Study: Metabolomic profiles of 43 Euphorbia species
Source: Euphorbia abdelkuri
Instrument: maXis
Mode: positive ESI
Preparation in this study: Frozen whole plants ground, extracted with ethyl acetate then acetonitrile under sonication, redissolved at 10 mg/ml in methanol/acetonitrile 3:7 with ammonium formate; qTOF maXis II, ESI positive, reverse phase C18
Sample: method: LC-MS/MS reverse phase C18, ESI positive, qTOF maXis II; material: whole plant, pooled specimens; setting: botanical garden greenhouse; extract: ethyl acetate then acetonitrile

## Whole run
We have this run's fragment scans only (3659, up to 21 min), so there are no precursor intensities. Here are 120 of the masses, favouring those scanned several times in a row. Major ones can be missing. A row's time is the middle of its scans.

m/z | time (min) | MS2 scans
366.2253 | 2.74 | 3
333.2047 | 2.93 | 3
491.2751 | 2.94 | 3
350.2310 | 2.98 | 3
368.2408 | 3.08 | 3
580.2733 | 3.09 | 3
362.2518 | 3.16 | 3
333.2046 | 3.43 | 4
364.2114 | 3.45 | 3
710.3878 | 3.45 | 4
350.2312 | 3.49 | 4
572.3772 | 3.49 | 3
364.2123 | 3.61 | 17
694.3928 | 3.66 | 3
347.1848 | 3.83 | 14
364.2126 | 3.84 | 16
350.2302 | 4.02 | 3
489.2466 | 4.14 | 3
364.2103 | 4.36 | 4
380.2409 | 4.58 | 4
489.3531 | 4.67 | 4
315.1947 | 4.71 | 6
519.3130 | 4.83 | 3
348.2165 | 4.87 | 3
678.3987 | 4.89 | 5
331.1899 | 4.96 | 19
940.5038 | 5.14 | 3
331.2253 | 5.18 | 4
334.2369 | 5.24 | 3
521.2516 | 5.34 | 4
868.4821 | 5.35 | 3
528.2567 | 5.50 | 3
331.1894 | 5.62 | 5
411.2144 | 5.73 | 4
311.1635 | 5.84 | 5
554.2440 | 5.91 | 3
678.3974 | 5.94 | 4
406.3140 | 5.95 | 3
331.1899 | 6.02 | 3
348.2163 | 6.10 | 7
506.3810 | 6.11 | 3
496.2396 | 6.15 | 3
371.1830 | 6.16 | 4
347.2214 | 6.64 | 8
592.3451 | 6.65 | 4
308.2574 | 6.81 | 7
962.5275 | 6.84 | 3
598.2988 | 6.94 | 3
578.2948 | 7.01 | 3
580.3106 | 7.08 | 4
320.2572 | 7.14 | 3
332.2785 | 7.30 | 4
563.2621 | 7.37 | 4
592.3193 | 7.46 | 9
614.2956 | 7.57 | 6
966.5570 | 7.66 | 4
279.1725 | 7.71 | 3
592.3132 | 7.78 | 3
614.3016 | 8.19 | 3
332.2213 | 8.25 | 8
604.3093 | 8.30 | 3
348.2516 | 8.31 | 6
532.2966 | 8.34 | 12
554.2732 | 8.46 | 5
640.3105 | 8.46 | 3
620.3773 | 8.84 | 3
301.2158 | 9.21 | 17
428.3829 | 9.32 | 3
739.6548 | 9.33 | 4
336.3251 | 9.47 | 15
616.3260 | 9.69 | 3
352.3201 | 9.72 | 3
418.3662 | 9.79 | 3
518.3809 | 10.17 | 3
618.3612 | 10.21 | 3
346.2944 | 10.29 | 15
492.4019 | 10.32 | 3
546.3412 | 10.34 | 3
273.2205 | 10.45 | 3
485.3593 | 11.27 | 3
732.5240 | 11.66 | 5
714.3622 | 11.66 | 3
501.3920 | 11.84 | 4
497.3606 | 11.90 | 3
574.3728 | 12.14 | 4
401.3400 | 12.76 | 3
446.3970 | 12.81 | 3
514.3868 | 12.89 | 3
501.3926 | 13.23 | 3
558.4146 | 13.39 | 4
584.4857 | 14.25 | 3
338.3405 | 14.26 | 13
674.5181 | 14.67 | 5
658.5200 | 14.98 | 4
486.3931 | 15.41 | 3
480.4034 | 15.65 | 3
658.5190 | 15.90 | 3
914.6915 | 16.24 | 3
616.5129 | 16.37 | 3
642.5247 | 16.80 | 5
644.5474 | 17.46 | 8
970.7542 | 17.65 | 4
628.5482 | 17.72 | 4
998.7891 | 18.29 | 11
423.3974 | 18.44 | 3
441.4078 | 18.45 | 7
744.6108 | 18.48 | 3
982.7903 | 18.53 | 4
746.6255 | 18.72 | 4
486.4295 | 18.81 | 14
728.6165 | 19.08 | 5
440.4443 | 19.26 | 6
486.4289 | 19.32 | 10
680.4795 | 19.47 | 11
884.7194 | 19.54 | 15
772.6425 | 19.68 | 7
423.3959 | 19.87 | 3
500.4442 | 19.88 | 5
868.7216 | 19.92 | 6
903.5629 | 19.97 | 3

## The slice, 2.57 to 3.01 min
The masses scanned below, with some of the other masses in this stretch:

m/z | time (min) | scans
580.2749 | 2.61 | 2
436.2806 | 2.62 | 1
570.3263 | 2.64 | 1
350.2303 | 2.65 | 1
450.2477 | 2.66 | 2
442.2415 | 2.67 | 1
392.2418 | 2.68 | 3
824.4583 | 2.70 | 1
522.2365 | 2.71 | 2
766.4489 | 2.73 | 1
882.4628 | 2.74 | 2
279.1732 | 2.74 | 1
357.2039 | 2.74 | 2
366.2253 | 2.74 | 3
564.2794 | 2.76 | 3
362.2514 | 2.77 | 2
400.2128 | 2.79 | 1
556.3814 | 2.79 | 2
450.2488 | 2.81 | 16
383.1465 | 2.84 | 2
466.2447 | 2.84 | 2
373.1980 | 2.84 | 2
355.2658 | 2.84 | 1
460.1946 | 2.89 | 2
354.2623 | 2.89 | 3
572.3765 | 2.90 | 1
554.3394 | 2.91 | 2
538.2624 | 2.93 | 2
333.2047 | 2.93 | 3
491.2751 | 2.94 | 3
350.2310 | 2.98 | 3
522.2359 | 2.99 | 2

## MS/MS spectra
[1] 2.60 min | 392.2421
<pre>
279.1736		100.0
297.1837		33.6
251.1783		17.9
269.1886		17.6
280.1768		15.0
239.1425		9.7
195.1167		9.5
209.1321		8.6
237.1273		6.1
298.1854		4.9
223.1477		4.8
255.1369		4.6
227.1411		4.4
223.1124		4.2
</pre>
Likely formula C22H30O5 ([M+NH4]+, ion C22H34NO5+). Confidence 0.96. Class: Prenol lipids.
Peaks:
  m/z 227.1411 C16H19O+
  m/z 251.1783 C19H23+
  m/z 269.1886 C19H25O+
  m/z 279.1736 C20H23O+
  m/z 297.1837 C20H25O2+

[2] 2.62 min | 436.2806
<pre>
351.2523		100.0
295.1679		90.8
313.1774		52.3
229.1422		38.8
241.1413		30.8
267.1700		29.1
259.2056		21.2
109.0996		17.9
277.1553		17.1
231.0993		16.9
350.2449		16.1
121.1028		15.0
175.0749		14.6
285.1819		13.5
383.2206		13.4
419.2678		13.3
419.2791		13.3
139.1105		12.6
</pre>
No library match. No formula scored well.

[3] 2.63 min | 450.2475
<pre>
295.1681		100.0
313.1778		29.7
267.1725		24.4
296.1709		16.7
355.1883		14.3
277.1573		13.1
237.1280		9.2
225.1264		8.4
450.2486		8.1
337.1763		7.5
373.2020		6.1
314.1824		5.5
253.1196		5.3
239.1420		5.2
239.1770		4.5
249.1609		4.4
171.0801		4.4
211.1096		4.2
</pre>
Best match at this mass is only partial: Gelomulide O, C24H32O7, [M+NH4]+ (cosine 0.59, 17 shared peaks). No formula scored well.

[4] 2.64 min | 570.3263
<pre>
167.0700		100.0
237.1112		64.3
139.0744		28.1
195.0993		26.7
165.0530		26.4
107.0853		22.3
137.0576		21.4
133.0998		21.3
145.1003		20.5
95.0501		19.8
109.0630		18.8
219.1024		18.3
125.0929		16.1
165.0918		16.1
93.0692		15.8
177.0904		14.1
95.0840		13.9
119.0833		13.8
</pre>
Ion formula probably C29H48NO10+. Confidence 0.76.
Peaks:
  m/z 93.0692 C7H9+
  m/z 95.0840 C7H11+
  m/z 107.0853 C8H11+
  m/z 133.0998 C10H13+
  m/z 139.0744 C8H11O2+
  m/z 145.1003 C11H13+
  m/z 165.0530 C9H9O3+
  m/z 167.0700 C9H11O3+
  m/z 177.0904 C11H13O2+
  m/z 195.0993 C11H15O3+
  m/z 219.1024 C16H13N+•
  m/z 237.1112 C13H17O4+

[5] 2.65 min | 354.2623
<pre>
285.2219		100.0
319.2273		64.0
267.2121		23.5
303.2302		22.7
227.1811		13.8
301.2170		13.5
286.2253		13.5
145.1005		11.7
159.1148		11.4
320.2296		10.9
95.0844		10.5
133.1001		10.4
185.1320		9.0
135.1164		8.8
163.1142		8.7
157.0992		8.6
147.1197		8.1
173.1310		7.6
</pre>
Likely formula C20H32O4 ([M+NH4]+, ion C20H36NO4+).

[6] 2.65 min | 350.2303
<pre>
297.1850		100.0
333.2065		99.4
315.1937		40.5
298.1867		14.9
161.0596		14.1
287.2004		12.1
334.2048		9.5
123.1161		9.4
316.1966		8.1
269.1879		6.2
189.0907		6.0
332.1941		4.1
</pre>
Composition C20H32NO4+; not identified further. A better scan would help confirm this.

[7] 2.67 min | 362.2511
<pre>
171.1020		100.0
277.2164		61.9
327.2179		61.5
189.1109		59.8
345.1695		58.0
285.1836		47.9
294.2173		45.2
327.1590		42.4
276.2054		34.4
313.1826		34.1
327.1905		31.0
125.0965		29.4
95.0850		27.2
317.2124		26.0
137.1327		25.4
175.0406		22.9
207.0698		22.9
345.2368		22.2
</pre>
Composition C18H36NO6+; not identified further. A better scan would help confirm this.

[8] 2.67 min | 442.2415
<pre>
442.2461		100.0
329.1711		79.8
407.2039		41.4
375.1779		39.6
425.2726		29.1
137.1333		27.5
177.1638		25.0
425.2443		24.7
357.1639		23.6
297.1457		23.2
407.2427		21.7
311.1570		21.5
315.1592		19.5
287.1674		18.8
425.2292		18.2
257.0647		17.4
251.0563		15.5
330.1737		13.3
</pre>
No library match. No formula scored well. Mass differences fit H2O + NH3 to 407.2039.

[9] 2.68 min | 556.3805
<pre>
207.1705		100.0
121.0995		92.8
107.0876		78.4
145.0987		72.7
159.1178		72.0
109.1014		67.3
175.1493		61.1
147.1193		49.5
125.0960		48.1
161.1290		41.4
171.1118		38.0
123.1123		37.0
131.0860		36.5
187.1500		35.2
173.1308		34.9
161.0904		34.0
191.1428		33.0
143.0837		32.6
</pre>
Ion formula probably C30H54NO8+. Much of the strong signal is not assigned to this ion.

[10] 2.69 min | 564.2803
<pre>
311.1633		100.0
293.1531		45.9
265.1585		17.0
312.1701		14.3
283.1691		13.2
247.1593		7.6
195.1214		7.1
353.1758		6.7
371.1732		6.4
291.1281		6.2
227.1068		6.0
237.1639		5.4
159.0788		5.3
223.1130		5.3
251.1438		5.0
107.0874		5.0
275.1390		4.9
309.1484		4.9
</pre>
Likely formula C29H38O10 ([M+NH4]+, ion C29H42NO10+). Confidence 0.93.
Peaks:
  m/z 159.0788 C11H11O+
  m/z 195.1214 C8H19O5+
  m/z 311.1633 C20H23O3+
  m/z 312.1701 C20H24O3+•

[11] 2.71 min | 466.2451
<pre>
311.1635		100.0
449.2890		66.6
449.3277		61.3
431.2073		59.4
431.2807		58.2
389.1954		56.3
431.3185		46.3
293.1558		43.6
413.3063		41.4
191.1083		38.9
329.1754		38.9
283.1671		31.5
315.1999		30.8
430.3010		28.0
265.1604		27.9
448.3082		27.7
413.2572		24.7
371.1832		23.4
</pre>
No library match. No formula scored well. Mass differences fit H2O + NH3 to 431.2073.

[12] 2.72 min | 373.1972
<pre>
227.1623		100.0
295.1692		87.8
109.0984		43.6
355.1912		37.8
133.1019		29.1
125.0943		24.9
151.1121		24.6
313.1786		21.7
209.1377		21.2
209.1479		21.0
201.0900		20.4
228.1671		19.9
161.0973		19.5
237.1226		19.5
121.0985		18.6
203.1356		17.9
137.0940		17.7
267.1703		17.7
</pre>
Ion formula probably C20H30NaO5+.

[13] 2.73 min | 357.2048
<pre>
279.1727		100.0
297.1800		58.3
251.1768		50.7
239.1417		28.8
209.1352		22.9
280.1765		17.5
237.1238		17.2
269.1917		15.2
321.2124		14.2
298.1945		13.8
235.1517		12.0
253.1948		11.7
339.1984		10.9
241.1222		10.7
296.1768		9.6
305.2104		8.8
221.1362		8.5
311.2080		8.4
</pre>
Comes out with scan 1, and together they fit one molecule, C22H30O5, as [M+NH4]+ there and [M+H-H2O]+ here. The ion is then C22H29O4+.

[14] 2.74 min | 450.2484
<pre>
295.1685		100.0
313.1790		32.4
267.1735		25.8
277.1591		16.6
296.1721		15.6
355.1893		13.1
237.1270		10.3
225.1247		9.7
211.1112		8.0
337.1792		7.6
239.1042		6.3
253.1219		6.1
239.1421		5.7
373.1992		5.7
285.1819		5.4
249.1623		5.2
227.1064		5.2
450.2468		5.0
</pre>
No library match. No formula scored well.

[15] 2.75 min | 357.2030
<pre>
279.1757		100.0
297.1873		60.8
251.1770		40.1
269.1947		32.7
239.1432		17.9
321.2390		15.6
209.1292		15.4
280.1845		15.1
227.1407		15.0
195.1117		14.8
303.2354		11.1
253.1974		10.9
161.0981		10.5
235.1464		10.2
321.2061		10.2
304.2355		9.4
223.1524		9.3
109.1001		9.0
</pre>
Elutes with scan 1, and together they fit one molecule, C22H30O5, as [M+NH4]+ there and [M+H-H2O]+ here. The ion is then C22H29O4+.

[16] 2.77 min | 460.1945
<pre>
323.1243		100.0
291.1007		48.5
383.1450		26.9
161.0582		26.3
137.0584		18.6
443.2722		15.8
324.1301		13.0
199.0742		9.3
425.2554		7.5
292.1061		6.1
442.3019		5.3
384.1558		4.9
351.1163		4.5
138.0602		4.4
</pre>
Tentatively Dimeric coniferyl acetate, COc1cc(C2Oc3c(OC)cc(C=CCOC(C)=O)cc3C2COC(C)=O)ccc1O (C24H26O8, [M+NH4]+). Confidence 0.56.
Peaks:
  m/z 137.0584 C8H9O2+
  m/z 161.0582 C10H9O2+
  m/z 199.0742 C13H11O2+
  m/z 323.1243 C20H19O4+
  m/z 383.1450 C22H23O6+ (loss of C2H7NO2)
Possible structures for C24H26O8 [M+NH4]+ (probability):
  Dimeric coniferyl acetate, COc1cc(C2Oc3c(OC)cc(C=CCOC(C)=O)cc3C2COC(C)=O)ccc1O 56%
  none of these 44%

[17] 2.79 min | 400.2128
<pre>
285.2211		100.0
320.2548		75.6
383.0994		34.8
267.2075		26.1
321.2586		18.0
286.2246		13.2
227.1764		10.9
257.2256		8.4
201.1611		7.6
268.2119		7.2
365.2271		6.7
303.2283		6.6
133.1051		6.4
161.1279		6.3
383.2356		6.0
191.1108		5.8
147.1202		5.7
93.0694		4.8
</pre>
Ion formula probably C20H34NO5S+. Much of the strong signal is not assigned to this ion.

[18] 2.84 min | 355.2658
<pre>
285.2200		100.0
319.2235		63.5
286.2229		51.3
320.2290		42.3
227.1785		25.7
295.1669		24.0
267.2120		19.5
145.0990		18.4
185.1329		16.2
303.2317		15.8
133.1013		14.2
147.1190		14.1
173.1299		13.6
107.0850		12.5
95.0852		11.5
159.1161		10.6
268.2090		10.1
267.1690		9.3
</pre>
Ion formula probably C20H36NO4+. What was isolated is the M+1 isotope of that ion.

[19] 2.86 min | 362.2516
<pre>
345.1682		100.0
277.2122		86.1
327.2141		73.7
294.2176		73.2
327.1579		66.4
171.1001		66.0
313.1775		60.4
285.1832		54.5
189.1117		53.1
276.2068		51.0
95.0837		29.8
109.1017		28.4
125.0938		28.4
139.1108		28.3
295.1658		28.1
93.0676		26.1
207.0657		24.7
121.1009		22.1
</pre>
Likely formula C18H32O6 ([M+NH4]+, ion C18H36NO6+).

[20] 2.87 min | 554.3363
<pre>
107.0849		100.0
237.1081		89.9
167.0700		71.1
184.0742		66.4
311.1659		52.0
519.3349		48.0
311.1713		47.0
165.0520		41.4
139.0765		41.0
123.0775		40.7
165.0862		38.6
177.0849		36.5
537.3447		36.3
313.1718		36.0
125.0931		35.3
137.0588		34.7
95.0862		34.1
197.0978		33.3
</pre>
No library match. No formula scored well. Fragments with one fitting formula: 107.0849 C8H11+.

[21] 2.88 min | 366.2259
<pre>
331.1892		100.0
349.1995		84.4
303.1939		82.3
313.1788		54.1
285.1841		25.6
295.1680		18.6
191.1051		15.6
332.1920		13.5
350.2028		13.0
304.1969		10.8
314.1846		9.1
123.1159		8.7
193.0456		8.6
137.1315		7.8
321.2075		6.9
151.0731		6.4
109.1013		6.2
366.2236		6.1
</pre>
Composition C20H32NO5+; not identified further. Confidence 1.00.
Peaks:
  m/z 109.1013 C8H13+
  m/z 123.1159 C9H15+
  m/z 137.1315 C10H17+
  m/z 191.1051 C12H15O2+
  m/z 285.1841 C19H25O2+
  m/z 295.1680 C20H23O2+
  m/z 303.1939 C19H27O3+ (loss of CH5NO2)
  m/z 313.1788 C20H25O3+ (loss of 2 H2O + NH3)
  m/z 331.1892 C20H27O4+ (loss of H2O + NH3)
  m/z 349.1995 C20H29O5+ (loss of NH3)
  m/z 366.2236 C20H32NO5+ precursor

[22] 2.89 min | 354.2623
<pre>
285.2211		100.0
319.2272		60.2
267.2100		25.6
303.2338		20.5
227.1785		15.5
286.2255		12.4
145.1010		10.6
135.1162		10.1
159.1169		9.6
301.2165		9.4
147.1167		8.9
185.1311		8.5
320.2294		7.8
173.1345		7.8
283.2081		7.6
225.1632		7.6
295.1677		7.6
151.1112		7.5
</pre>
Likely formula C20H32O4 ([M+NH4]+, ion C20H36NO4+).

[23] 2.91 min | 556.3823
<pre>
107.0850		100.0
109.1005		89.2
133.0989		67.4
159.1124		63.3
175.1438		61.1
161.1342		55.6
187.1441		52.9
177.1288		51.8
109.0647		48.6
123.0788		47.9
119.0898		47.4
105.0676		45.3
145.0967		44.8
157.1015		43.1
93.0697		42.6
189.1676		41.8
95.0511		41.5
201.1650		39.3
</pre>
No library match. No formula scored well. Fragments with one fitting formula: 109.1005 C8H13+, 109.0647 C7H9O+, 107.0850 C8H11+, 93.0697 C7H9+.

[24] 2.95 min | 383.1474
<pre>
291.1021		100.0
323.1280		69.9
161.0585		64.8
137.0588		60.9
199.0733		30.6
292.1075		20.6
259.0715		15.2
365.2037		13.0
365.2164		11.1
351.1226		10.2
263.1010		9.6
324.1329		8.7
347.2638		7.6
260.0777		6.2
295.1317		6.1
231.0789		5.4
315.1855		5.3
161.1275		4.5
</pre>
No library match. No formula scored well.

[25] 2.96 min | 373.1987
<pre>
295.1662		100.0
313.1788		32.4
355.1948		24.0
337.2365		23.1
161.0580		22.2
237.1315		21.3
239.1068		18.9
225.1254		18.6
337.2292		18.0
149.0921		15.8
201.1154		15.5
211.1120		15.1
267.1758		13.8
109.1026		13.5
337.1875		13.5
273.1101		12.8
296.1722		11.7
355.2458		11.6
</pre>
Composition C22H29O5+; not identified further.

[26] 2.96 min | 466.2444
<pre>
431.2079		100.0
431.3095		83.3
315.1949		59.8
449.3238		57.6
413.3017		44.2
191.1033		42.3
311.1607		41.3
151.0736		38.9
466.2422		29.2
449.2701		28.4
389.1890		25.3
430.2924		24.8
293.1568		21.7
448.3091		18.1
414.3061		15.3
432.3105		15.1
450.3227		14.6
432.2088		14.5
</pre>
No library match. No formula scored well. Mass differences fit H2O + NH3 to 431.2079.

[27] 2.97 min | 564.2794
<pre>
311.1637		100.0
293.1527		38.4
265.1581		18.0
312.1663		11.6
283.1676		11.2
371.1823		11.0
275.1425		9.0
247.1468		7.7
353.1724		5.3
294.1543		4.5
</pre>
Likely formula C29H38O10 ([M+NH4]+, ion C29H42NO10+).

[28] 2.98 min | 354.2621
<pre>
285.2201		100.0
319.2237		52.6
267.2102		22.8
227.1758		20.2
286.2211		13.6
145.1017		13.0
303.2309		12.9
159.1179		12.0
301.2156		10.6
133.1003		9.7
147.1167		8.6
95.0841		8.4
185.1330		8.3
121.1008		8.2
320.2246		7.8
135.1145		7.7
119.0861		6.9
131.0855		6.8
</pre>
Likely formula C20H32O4 ([M+NH4]+, ion C20H36NO4+).

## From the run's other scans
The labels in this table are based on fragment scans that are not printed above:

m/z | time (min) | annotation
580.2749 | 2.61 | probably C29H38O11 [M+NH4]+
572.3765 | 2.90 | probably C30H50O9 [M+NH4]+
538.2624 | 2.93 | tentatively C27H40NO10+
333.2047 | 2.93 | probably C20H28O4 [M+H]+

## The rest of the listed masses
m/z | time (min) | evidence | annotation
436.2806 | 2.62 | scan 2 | unknown
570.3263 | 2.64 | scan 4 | tentatively C29H48NO10+
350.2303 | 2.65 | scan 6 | probably C20H32NO4+
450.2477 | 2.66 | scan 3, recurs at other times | unknown (perhaps background, or a peak's tail)
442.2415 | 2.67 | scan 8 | unknown
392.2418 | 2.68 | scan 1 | probably C22H30O5 [M+NH4]+
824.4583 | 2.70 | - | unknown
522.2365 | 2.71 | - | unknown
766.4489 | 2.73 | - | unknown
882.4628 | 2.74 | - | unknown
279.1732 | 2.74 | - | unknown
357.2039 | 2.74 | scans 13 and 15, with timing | probably [M+H-H2O]+ of the molecule that gives 392.2418 (C22H30O5)
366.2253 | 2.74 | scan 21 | C20H32NO5+
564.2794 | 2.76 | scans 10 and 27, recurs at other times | probably C29H38O10 [M+NH4]+ (perhaps background, or a peak's tail)
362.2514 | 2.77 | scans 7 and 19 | probably C18H32O6 [M+NH4]+
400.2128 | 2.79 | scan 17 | tentatively C20H34NO5S+ (the spectrum may be mixed)
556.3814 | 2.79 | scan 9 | tentatively C30H54NO8+ (the spectrum may be mixed)
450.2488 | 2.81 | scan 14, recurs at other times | unknown (perhaps background, or a peak's tail)
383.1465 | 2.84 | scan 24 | unknown
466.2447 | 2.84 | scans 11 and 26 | unknown
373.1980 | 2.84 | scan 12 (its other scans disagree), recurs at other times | tentatively C20H30NaO5+ (perhaps background, or a peak's tail)
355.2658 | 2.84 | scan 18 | perhaps an isotope peak of C20H36NO4+
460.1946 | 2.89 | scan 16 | tentatively Dimeric coniferyl acetate, C24H26O8 [M+NH4]+
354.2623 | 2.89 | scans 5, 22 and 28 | probably C20H32O4 [M+NH4]+
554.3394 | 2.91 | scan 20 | unknown
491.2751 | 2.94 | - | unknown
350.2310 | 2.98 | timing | probably [M+NH4]+ of the molecule that gives 333.2047 (C20H28O4)
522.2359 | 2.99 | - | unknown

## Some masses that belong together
- At 2.68 min, 2 masses probably come from one molecule, C22H30O5: 392.2418 [M+NH4]+ and 357.2039 [M+H-H2O]+.
- At 2.93 min, 2 masses probably come from one molecule, C20H28O4: 333.2047 [M+H]+ and 350.2310 [M+NH4]+.